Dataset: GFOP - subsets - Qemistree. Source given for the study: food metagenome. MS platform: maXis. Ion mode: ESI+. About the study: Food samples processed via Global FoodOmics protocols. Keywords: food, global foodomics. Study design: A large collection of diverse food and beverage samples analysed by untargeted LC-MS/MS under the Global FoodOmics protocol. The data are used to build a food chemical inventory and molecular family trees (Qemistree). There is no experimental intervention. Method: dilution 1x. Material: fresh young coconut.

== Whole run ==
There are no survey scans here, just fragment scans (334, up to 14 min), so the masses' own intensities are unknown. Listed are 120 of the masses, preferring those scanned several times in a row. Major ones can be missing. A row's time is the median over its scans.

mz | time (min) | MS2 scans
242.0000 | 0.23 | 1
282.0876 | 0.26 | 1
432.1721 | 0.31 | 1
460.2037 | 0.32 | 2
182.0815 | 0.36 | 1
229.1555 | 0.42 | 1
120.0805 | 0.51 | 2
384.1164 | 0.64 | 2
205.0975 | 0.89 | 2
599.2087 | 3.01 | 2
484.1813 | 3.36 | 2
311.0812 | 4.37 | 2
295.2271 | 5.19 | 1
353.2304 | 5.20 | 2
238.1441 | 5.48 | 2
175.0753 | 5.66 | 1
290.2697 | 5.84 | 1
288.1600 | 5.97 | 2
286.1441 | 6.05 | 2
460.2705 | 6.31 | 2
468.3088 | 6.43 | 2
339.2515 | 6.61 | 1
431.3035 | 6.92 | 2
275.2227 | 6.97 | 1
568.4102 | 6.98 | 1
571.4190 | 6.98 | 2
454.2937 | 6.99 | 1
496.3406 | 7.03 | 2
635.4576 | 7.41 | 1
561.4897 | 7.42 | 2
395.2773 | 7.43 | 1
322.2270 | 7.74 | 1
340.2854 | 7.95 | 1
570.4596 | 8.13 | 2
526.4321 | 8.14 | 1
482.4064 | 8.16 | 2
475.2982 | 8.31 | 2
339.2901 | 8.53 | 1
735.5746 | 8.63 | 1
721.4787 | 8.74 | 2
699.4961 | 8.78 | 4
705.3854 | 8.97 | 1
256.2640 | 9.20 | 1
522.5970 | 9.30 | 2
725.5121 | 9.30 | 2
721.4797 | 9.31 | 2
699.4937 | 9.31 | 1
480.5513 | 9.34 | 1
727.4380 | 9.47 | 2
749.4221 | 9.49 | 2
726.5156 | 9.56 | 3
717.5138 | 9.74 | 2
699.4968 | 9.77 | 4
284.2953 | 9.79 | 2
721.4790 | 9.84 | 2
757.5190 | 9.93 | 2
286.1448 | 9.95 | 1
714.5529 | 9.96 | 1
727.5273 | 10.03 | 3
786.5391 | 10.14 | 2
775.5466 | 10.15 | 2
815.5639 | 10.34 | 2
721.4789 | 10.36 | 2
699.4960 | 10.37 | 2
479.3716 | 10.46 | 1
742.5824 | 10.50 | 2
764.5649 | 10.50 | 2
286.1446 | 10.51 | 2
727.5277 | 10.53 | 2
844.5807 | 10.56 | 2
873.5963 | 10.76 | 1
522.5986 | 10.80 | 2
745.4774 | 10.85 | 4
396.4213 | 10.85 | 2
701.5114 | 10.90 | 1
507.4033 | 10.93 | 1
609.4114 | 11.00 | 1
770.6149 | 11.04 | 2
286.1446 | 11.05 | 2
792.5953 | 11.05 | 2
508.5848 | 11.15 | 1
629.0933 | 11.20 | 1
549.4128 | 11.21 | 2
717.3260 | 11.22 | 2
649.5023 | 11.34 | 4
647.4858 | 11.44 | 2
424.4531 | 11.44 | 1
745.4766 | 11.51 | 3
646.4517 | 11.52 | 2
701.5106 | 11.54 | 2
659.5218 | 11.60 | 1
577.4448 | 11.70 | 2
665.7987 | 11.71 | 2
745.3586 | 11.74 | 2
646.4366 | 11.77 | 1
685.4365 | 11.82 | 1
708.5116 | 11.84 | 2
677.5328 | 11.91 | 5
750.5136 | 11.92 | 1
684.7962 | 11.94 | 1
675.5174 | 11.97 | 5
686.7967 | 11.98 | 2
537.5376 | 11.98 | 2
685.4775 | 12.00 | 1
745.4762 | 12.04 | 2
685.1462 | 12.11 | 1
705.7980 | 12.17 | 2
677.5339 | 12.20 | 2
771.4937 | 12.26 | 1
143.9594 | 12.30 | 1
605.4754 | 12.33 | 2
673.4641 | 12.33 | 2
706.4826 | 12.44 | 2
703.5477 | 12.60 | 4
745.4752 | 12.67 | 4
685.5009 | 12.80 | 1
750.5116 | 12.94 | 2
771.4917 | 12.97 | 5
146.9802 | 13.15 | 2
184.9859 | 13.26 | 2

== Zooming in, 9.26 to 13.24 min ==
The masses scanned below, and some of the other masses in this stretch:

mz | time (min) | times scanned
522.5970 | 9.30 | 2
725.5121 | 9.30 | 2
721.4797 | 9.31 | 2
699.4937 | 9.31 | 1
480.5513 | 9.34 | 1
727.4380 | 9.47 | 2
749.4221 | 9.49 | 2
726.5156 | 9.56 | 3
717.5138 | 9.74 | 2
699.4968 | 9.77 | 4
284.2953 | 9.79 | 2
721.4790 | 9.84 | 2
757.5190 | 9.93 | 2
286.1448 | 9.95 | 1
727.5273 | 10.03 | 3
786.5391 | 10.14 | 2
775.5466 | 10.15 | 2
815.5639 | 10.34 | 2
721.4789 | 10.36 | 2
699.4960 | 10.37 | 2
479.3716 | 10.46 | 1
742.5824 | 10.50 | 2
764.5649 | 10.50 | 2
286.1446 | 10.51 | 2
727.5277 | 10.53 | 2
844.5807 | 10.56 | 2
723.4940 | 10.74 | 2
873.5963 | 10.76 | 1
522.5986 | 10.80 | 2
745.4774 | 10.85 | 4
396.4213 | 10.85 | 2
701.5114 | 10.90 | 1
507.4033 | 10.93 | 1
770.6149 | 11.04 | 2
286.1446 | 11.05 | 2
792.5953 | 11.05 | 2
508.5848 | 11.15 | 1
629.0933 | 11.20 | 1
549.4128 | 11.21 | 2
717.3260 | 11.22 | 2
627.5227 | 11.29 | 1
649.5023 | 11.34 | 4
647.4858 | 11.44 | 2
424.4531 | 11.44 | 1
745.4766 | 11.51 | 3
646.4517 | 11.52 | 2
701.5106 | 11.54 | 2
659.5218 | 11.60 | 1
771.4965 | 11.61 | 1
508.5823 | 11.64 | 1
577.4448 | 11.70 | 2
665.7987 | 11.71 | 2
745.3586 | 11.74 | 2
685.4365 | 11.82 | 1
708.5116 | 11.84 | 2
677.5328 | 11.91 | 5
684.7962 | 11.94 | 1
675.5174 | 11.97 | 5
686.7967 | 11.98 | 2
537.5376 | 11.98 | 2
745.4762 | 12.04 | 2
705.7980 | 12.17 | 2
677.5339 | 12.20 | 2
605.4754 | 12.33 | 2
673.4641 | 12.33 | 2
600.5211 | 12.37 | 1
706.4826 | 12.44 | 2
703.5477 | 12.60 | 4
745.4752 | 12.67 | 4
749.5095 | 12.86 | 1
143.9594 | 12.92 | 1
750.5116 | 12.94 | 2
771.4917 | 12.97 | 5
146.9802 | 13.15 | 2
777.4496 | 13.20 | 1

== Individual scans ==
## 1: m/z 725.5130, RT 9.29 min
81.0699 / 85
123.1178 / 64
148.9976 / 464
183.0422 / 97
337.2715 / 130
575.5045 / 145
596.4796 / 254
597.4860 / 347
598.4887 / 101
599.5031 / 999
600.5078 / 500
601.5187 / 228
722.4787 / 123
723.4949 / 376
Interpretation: Likely formula C41H73O8P ([M+H]+, ion C41H74O8P+). Likely class: Glycerophospholipids.
Peak formulas, by exact mass:
- m/z 601.5187 C39H69O4+
- m/z 599.5031 C39H67O4+
- m/z 596.4796 C39H64O4+•
- m/z 575.5045 C37H67O4+
- m/z 183.0422 C5H12O5P+
- m/z 81.0699 C6H9+

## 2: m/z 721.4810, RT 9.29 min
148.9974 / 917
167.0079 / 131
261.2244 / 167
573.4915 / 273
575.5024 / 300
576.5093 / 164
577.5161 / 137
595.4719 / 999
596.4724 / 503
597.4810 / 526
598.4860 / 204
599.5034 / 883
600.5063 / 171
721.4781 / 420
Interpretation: The ion is C39H71NaO8P+.

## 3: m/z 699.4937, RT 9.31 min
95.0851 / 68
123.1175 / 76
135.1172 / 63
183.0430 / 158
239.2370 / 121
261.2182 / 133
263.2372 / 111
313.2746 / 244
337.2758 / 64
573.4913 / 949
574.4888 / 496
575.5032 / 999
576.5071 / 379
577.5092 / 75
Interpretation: Tentatively CCC=CCC=CCC=CCCCCCCCC(=O)OC(COC(=O)CCCCCCCCCCCCCCC)COP(=O)(O)OCC or a related isomer (C39H71O8P, [M+H]+). Likely class: Glycerophospholipids.
Peak formulas, by exact mass:
- m/z 575.5032 C37H67O4+
- m/z 313.2746 C19H37O3+
- m/z 263.2372 C18H31O+
- m/z 239.2370 C16H31O+
- m/z 183.0430 C12H7O2+
- m/z 135.1172 C10H15+
- m/z 123.1175 C9H15+
- m/z 95.0851 C7H11+

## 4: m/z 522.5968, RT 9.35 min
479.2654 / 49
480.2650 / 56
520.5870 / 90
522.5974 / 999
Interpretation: Tentative composition C36H76N+.

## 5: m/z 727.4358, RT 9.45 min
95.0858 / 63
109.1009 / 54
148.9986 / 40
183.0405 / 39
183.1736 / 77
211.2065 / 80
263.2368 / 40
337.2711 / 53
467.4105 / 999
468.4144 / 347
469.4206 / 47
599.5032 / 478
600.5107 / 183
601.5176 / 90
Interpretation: By mass alone: 109.1009 C8H13+, 95.0858 C7H11+.

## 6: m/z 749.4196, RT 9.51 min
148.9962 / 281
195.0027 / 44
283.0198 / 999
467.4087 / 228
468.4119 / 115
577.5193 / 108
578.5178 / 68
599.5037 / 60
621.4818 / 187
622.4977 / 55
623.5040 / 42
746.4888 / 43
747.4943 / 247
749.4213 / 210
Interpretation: Likely the lipid PI 26:0 (C35H67O13P, [M+Na]+). Another ion of the same compound would help confirm this.
Peak formulas, by exact mass:
- m/z 749.4213 C35H67NaO13P+ (precursor)
- m/z 467.4087 C29H55O4+
- m/z 195.0027 C3H9NaO6P+

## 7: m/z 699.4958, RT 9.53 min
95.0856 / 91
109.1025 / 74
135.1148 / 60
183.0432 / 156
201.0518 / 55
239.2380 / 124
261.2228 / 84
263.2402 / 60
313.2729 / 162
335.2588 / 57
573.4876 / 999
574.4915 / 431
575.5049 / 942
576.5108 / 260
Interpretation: Tentatively CCC=CCC=CCC=CCCCCCCCC(=O)OC(COC(=O)CCCCCCCCCCCCCCC)COP(=O)(O)OCC or a related isomer (C39H71O8P, [M+H]+). Likely class: Glycerophospholipids.
Peak formulas, by exact mass:
- m/z 575.5049 C37H67O4+
- m/z 573.4876 C37H65O4+
- m/z 335.2588 C21H35O3+
- m/z 313.2729 C19H37O3+
- m/z 201.0518 C5H14O6P+
- m/z 183.0432 C12H7O2+
- m/z 95.0856 C7H11+

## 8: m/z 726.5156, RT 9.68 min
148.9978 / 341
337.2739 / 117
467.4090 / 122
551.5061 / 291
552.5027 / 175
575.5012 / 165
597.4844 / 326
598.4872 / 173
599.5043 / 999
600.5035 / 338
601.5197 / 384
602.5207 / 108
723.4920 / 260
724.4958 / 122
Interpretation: Tentatively CCC=CCC=CCC=CCCCCCC(=O)OC(COC(=O)CCCCCCCCCC=CCCCCCCCC)COP(=O)(O)OCC or a related isomer (C41H73O8P, [M+H]+). The selected precursor is its M+1 isotope peak.

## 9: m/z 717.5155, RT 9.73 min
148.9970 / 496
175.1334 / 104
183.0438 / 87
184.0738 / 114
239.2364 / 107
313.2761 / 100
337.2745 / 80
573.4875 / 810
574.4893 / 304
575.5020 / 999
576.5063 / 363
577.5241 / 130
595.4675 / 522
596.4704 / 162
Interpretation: Unassigned.

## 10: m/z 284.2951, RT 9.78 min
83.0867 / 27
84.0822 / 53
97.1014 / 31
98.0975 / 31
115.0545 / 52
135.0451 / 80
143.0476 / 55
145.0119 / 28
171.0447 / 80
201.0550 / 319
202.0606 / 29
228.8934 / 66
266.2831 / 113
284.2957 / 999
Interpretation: The ion is C18H38NO+. This scan alone may not settle the call.

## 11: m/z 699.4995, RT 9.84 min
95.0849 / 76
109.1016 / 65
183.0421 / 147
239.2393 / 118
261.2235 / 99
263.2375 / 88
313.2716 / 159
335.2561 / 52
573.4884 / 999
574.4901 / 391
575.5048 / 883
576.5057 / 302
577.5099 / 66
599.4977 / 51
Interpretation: Tentatively CCC=CCC=CCC=CCCCCCCCC(=O)OC(COC(=O)CCCCCCCCCCCCCCC)COP(=O)(O)OCC or a related isomer (C39H71O8P, [M+H]+). Likely class: Glycerophospholipids.
Peak formulas, by exact mass:
- m/z 575.5048 C37H67O4+
- m/z 573.4884 C37H65O4+
- m/z 263.2375 C18H31O+
- m/z 183.0421 C5H12O5P+
- m/z 109.1016 C8H13+
- m/z 95.0849 C7H11+

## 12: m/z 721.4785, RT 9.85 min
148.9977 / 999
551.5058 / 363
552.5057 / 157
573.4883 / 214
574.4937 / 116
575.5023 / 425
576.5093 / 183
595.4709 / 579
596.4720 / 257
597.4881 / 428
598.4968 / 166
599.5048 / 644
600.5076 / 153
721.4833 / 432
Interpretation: This mass peaks at the same time as that of scan 7, and the two masses fit one molecule, C39H71O8P, as [M+H]+ there and [M+Na]+ here. CCC=CCC=CCC=CCCCCCCCC(=O)OC(COC(=O)CCCCCCCCCCCCCCC)COP(=O)(O)OCC or a close isomer (C39H71O8P, [M+Na]+).
Candidates for C39H71O8P [M+Na]+, with the chance of each:
- CCC=CCC=CCC=CCCCCCCCC(=O)OC(COC(=O)CCCCCCCCCCCCCCC)COP(=O)(O)OCC (28%)
- CCCC=CCC=CCCCCCCCC(=O)OC(COC(=O)CCCCCCCC=CCCCCCCCC)COP(=O)(O)OCC (4%)
- CCC=CCC=CCC=CCCCCCCCCCC(=O)OC(COC(=O)CCCCCCCCCCCCC)COP(=O)(O)OCC (3%)
- not listed (65%)
Peak formulas, by exact mass:
- m/z 721.4833 C39H71NaO8P+ (precursor)
- m/z 573.4883 C37H65O4+
- m/z 148.9977 C2H7NaO4P+

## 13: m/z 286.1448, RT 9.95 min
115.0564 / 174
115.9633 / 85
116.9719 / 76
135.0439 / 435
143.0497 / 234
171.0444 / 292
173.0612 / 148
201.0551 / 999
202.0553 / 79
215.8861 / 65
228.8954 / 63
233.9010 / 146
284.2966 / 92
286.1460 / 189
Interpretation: The ion is C17H20NO3+. Likely class: Benzodioxoles. This scan alone may not settle the call.
Peak formulas, by exact mass:
- m/z 286.1460 C17H20NO3+ (precursor)
- m/z 201.0551 C12H9O3+ loss of C5H11N
- m/z 171.0444 C11H7O2+
- m/z 143.0497 C10H7O+
- m/z 135.0439 C8H7O2+

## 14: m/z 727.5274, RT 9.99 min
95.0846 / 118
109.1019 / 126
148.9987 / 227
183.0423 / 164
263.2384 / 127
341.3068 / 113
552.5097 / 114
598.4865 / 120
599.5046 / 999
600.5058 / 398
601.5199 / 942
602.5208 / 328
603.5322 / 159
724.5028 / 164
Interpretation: Tentatively CCCCCC=CCC=CCCCCCCCC(=O)OC(COC(=O)CCCCCCCC=CCCCCCCCC)COP(=O)(O)OCC or a related isomer (C41H75O8P, [M+H]+).
Peak formulas, by exact mass:
- m/z 603.5322 C39H71O4+
- m/z 601.5199 C39H69O4+
- m/z 599.5046 C39H67O4+
- m/z 183.0423 C5H12O5P+
- m/z 148.9987 C4H6O4P+
- m/z 109.1019 C8H13+
- m/z 95.0846 C7H11+

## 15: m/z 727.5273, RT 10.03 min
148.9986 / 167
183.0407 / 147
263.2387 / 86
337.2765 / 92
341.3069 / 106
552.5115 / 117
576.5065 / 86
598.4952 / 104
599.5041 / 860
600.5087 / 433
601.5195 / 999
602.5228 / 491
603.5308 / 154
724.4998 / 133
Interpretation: Tentatively CCCCCC=CCC=CCCCCCCCC(=O)OC(COC(=O)CCCCCCCC=CCCCCCCCC)COP(=O)(O)OCC or a related isomer (C41H75O8P, [M+H]+).
Peak formulas, by exact mass:
- m/z 601.5195 C39H69O4+
- m/z 600.5087 C39H68O4+•
- m/z 599.5041 C39H67O4+
- m/z 598.4952 C39H66O4+•
- m/z 183.0407 C5H12O5P+

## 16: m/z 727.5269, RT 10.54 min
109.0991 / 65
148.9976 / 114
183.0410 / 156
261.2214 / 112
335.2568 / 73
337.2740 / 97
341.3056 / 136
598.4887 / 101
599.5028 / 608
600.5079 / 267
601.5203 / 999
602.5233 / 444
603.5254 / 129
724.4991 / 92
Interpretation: Tentatively CCCCCC=CCC=CCCCCCCCC(=O)OC(COC(=O)CCCCCCCC=CCCCCCCCC)COP(=O)(O)OCC or a related isomer (C41H75O8P, [M+H]+).
Peak formulas, by exact mass:
- m/z 601.5203 C39H69O4+
- m/z 599.5028 C39H67O4+
- m/z 341.3056 C21H41O3+
- m/z 337.2740 C21H37O3+
- m/z 335.2568 C21H35O3+
- m/z 261.2214 C18H29O+
- m/z 183.0410 C5H12O5P+

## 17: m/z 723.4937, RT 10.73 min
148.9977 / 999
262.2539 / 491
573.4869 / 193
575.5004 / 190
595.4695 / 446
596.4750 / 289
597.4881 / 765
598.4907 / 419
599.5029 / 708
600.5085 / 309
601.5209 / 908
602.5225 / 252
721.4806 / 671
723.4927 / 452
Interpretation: Tentative composition C41H72O8P+. This scan alone may not settle the call.

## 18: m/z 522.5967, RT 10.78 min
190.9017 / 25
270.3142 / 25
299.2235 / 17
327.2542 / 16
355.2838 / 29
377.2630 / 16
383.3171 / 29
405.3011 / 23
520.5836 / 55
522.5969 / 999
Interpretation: The ion is C36H76N+. This scan alone may not settle the call.

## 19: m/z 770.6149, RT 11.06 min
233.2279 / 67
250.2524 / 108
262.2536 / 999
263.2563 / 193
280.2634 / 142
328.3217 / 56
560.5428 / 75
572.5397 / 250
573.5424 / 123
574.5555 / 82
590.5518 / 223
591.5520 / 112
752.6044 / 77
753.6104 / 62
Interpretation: Lipid HexCer 38:2;O3 (C44H83NO9, [M+H]+); chains and positions are not fixed.
Peak formulas, by exact mass:
- m/z 752.6044 C44H82NO8+ loss of H2O
- m/z 590.5518 C38H72NO3+
- m/z 574.5555 C38H72NO2+
- m/z 572.5397 C38H70NO2+
- m/z 328.3217 C20H42NO2+
- m/z 280.2634 C18H34NO+
- m/z 262.2536 C18H32N+
- m/z 250.2524 C17H32N+

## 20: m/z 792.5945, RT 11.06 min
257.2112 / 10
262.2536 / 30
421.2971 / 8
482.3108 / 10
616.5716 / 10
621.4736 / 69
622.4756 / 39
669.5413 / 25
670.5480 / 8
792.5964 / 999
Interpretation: Comes out with scan 19, and the two masses fit one molecule, C44H83NO9, as [M+H]+ there and [M+Na]+ here. Likely the lipid HexCer 38:2;O3 (C44H83NO9, [M+Na]+). Another ion of the same compound would help confirm this.
Peak formulas, by exact mass:
- m/z 792.5964 C44H83NNaO9+ (precursor)
- m/z 670.5480 C41H75NaO5+•
- m/z 669.5413 C41H74NaO5+
- m/z 621.4736 C37H65O7+
- m/z 482.3108 C26H44NO7+
- m/z 421.2971 C28H39NO2+•
- m/z 262.2536 C18H32N+
- m/z 257.2112 C15H29O3+

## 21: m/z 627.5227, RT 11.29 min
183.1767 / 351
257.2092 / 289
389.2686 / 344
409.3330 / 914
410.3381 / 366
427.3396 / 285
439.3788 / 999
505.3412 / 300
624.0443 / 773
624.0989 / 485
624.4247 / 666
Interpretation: Tentative composition C37H71O7+. This scan alone may not settle the call. Much of the strong signal is not assigned to this ion.

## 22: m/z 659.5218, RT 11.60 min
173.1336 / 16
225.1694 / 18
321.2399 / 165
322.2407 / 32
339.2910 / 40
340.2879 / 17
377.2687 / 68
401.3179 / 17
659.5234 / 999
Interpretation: Tentative composition C39H72NaO6+. Another ion of the same compound would help confirm this.
Peak formulas, by exact mass:
- m/z 659.5234 C39H72NaO6+ (precursor)
- m/z 377.2687 C23H37O4+
- m/z 321.2399 C18H34NaO3+

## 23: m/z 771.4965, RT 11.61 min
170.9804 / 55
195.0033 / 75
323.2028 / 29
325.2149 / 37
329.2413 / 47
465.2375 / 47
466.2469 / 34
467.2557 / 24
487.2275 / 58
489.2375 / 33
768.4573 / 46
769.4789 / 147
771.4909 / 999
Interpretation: Tentative composition C43H73NaO8P+.

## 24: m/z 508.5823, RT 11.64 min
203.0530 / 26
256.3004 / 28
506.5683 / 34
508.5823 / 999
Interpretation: Tentative composition C35H74N+.

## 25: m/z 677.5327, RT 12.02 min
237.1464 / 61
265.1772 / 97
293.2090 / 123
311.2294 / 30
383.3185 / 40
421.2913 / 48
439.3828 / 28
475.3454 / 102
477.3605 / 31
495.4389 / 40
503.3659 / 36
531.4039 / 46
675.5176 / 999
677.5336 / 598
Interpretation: Tentative composition C39H74NaO7+. This scan alone may not settle the call.

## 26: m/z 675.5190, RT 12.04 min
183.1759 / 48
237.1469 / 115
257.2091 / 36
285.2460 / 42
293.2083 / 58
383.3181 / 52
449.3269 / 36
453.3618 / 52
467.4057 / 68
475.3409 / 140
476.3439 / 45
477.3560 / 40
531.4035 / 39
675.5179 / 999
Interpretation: Tentative composition C39H72NaO7+.
Peak formulas, by exact mass:
- m/z 675.5179 C39H72NaO7+ (precursor)
- m/z 531.4035 C31H56NaO5+
- m/z 475.3409 C27H48NaO5+
- m/z 467.4057 C27H56NaO4+
- m/z 449.3269 C27H45O5+
- m/z 293.2083 C16H30NaO3+
- m/z 237.1469 C12H22NaO3+

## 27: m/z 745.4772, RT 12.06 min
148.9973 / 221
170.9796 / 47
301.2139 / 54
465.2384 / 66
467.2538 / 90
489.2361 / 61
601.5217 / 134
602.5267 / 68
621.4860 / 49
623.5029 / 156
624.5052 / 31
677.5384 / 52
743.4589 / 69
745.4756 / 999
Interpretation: Likely formula C41H71O8P ([M+Na]+, ion C41H71NaO8P+). This scan alone may not settle the call.
Peak formulas, by exact mass:
- m/z 745.4756 C41H71NaO8P+ (precursor)
- m/z 623.5029 C39H68NaO4+
- m/z 621.4860 C39H66NaO4+
- m/z 602.5267 C39H70O4+•
- m/z 489.2361 C25H39NaO6P+
- m/z 301.2139 C18H30NaO2+
- m/z 148.9973 C2H7NaO4P+

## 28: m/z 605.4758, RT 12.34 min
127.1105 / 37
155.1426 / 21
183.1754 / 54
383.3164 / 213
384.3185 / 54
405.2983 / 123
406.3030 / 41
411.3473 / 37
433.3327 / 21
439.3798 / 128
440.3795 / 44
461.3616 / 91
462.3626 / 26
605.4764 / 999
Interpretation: Likely formula C35H66O6 ([M+Na]+, ion C35H66NaO6+).
Peak formulas, by exact mass:
- m/z 605.4764 C35H66NaO6+ (precursor)
- m/z 461.3616 C27H50NaO4+
- m/z 411.3473 C25H47O4+
- m/z 405.2983 C23H42NaO4+
- m/z 383.3164 C23H43O4+
- m/z 155.1426 C10H19O+

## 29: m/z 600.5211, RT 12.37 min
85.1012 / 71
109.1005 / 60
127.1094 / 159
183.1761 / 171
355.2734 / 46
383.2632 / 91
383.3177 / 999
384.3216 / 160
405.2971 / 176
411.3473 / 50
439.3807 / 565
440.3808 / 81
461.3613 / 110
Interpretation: Elutes with scan 28, and together they fit one molecule, C35H66O6, as [M+Na]+ there and [M+NH4]+ here. triacylglycerol; TG 32:0; C35H66O6; [M+NH4]+.
Peak formulas, by exact mass:
- m/z 411.3473 C25H47O4+
- m/z 109.1005 C8H13+
- m/z 85.1012 C6H13+

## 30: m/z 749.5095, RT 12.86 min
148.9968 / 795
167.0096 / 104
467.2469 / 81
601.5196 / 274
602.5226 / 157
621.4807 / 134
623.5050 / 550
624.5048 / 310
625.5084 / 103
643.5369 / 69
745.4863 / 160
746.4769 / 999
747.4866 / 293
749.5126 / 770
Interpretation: The ion is C41H75NaO8P+. This scan alone may not settle the call.

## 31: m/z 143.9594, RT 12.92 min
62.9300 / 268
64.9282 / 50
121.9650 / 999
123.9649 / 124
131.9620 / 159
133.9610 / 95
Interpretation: Reads as inorganic or metal-containing ion.

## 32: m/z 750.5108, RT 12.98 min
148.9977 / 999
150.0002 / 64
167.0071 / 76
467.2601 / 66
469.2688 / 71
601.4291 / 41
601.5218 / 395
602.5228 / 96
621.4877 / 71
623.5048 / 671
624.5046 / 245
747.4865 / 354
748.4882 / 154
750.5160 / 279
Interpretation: Tentative composition C41H75NaO8P+. The selected precursor is its M+1 isotope peak.

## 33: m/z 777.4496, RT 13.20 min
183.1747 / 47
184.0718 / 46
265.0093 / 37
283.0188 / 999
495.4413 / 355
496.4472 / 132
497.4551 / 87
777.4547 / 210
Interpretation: Likely formula C37H71O13P ([M+Na]+, ion C37H71NaO13P+). Likely class: Glycerophospholipids.
Peak formulas, by exact mass:
- m/z 777.4547 C37H71NaO13P+ (precursor)
- m/z 497.4551 C31H61O4+
- m/z 495.4413 C31H59O4+
- m/z 283.0188 C6H13NaO9P+
- m/z 183.1747 C12H23O+

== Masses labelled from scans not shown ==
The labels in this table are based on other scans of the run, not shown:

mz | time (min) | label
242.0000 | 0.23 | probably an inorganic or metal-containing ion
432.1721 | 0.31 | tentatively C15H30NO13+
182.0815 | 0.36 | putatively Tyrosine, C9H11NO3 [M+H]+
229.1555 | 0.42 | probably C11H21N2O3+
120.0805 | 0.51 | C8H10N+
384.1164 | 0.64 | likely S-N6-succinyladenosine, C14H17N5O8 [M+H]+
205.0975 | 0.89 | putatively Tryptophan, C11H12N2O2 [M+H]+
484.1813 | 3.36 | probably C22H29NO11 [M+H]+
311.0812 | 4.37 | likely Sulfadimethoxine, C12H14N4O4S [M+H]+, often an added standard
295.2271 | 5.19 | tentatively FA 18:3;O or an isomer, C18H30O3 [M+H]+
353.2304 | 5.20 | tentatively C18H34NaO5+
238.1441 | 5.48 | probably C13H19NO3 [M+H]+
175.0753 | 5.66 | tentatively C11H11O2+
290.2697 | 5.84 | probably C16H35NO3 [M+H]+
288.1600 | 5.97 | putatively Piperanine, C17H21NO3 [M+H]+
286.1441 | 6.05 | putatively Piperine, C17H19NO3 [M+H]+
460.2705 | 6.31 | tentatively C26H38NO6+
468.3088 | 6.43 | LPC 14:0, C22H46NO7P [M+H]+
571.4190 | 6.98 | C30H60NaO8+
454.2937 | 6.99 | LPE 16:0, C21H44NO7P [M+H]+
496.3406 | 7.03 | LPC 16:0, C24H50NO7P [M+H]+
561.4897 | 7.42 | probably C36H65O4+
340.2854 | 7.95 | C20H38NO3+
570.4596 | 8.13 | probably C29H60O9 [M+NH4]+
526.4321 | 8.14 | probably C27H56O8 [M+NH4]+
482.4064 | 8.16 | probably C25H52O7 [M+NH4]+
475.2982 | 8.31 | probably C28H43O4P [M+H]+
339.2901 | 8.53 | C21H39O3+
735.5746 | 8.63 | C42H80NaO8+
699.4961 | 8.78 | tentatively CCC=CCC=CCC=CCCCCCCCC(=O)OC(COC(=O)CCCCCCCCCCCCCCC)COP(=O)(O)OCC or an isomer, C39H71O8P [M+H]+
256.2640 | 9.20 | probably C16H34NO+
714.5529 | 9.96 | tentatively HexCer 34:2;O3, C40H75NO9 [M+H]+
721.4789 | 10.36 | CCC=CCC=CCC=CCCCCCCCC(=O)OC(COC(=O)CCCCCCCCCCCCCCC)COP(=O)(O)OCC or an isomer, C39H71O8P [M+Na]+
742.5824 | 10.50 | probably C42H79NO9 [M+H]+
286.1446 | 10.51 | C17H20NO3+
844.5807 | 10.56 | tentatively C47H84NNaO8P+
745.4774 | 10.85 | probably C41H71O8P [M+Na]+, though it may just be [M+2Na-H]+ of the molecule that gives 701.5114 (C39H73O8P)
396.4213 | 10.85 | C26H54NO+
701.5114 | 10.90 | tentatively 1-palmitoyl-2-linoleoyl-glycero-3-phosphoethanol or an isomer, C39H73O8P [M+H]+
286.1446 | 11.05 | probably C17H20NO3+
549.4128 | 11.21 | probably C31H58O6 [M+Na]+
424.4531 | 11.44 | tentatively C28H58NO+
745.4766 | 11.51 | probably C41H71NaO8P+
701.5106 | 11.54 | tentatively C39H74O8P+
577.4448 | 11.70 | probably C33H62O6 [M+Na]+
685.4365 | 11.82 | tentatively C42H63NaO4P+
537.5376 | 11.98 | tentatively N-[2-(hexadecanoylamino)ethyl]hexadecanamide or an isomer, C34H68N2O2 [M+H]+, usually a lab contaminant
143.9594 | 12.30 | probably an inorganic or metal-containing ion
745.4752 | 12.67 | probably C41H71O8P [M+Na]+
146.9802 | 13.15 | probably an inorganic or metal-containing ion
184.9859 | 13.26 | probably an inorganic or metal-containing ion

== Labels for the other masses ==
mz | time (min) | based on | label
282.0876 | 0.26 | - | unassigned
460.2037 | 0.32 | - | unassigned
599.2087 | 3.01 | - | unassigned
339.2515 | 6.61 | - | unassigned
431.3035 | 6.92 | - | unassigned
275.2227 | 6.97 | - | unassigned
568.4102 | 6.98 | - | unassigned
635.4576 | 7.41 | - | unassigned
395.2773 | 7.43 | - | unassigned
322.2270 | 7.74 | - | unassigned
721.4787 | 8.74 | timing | probably [M+Na]+ of the molecule that gives 699.4961 (C39H71O8P)
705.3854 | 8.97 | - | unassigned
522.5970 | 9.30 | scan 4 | tentatively C36H76N+
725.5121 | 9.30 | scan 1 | probably C41H73O8P [M+H]+
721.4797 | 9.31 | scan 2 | probably C39H71NaO8P+
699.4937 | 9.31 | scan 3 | tentatively CCC=CCC=CCC=CCCCCCCCC(=O)OC(COC(=O)CCCCCCCCCCCCCCC)COP(=O)(O)OCC or an isomer, C39H71O8P [M+H]+
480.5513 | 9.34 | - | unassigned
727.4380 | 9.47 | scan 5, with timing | probably [M+H]+ of the molecule that gives 749.4221 (likely PI 26:0)
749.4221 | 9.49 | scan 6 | likely PI 26:0, C35H67O13P [M+Na]+
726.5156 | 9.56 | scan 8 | perhaps an isotope peak of C41H74O8P+
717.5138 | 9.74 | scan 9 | unassigned
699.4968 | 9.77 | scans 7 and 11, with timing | probably [M+H]+ of the molecule that gives 721.4790 (C39H71O8P)
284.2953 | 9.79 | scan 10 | probably C18H38NO+
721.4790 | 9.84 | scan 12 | CCC=CCC=CCC=CCCCCCCCC(=O)OC(COC(=O)CCCCCCCCCCCCCCC)COP(=O)(O)OCC or an isomer, C39H71O8P [M+Na]+
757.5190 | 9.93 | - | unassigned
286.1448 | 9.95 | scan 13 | probably C17H20NO3+
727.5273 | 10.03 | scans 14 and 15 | tentatively CCCCCC=CCC=CCCCCCCCC(=O)OC(COC(=O)CCCCCCCC=CCCCCCCCC)COP(=O)(O)OCC or an isomer, C41H75O8P [M+H]+
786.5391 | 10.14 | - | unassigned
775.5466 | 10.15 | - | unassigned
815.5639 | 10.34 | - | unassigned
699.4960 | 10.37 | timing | probably [M+H]+ of the molecule that gives 721.4789 (C39H71O8P)
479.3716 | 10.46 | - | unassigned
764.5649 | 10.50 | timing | probably [M+Na]+ of the molecule that gives 742.5824 (C42H79NO9)
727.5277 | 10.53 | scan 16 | tentatively CCCCCC=CCC=CCCCCCCCC(=O)OC(COC(=O)CCCCCCCC=CCCCCCCCC)COP(=O)(O)OCC or an isomer, C41H75O8P [M+H]+
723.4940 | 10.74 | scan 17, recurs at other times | tentatively C41H72O8P+ (perhaps background, or a peak's tail)
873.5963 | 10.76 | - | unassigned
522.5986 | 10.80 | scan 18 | probably C36H76N+
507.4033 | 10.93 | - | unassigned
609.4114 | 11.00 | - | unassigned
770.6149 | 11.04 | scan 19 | HexCer 38:2;O3, C44H83NO9 [M+H]+
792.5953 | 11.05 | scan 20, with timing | probably [M+Na]+ of the molecule that gives 770.6149 (HexCer 38:2;O3)
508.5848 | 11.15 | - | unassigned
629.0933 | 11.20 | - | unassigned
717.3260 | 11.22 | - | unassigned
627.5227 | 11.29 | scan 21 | tentatively C37H71O7+ (the spectrum may be mixed)
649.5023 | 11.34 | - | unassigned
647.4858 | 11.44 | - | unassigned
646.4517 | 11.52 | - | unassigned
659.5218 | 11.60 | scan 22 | tentatively C39H72NaO6+
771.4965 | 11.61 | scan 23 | tentatively C43H73NaO8P+
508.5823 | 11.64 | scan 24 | tentatively C35H74N+
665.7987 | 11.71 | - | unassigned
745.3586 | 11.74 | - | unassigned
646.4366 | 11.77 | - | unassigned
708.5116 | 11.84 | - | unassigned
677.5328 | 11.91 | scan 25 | tentatively C39H74NaO7+
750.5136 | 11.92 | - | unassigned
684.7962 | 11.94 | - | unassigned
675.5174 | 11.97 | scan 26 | tentatively C39H72NaO7+
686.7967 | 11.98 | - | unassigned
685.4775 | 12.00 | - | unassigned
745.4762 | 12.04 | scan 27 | probably C41H71O8P [M+Na]+
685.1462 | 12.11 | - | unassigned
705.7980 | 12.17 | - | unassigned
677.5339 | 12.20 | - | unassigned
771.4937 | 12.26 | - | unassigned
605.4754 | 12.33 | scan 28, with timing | probably [M+Na]+ of the molecule that gives 600.5211 (TG 32:0)
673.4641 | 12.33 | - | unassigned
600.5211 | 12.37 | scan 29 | TG 32:0, C35H66O6 [M+NH4]+
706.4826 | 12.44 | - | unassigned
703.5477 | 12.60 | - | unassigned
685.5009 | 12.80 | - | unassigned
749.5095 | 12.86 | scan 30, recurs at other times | probably C41H75NaO8P+ (perhaps background, or a peak's tail)
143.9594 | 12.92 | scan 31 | probably an inorganic or metal-containing ion
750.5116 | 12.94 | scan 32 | perhaps an isotope peak of C41H75NaO8P+
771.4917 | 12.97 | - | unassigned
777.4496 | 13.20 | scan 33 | probably C37H71O13P [M+Na]+

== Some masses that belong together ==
- At 8.78 min, 2 masses probably come from one molecule, tentatively CCC=CCC=CCC=CCCCCCCCC(=O)OC(COC(=O)CCCCCCCCCCCCCCC)COP(=O)(O)OCC or an isomer (C39H71O8P): 699.4961 [M+H]+ and 721.4787 [M+Na]+.
- At 9.49 min, 2 masses probably come from one molecule, likely PI 26:0 (C35H67O13P): 749.4221 [M+Na]+ and 727.4380 [M+H]+.
- At 9.84 min, 2 masses probably come from one molecule, CCC=CCC=CCC=CCCCCCCCC(=O)OC(COC(=O)CCCCCCCCCCCCCCC)COP(=O)(O)OCC or an isomer (C39H71O8P): 721.4790 [M+Na]+ and 699.4968 [M+H]+.
- At 10.36 min, 2 masses probably come from one molecule, CCC=CCC=CCC=CCCCCCCCC(=O)OC(COC(=O)CCCCCCCCCCCCCCC)COP(=O)(O)OCC or an isomer (C39H71O8P): 721.4789 [M+Na]+ and 699.4960 [M+H]+.
- At 10.50 min, 2 masses probably come from one molecule, C42H79NO9: 742.5824 [M+H]+ and 764.5649 [M+Na]+.
- At 11.04 min, 2 masses probably come from one molecule, HexCer 38:2;O3 (C44H83NO9): 770.6149 [M+H]+ and 792.5953 [M+Na]+.
- At 12.37 min, 2 masses probably come from one molecule, TG 32:0 (C35H66O6): 600.5211 [M+NH4]+ and 605.4754 [M+Na]+.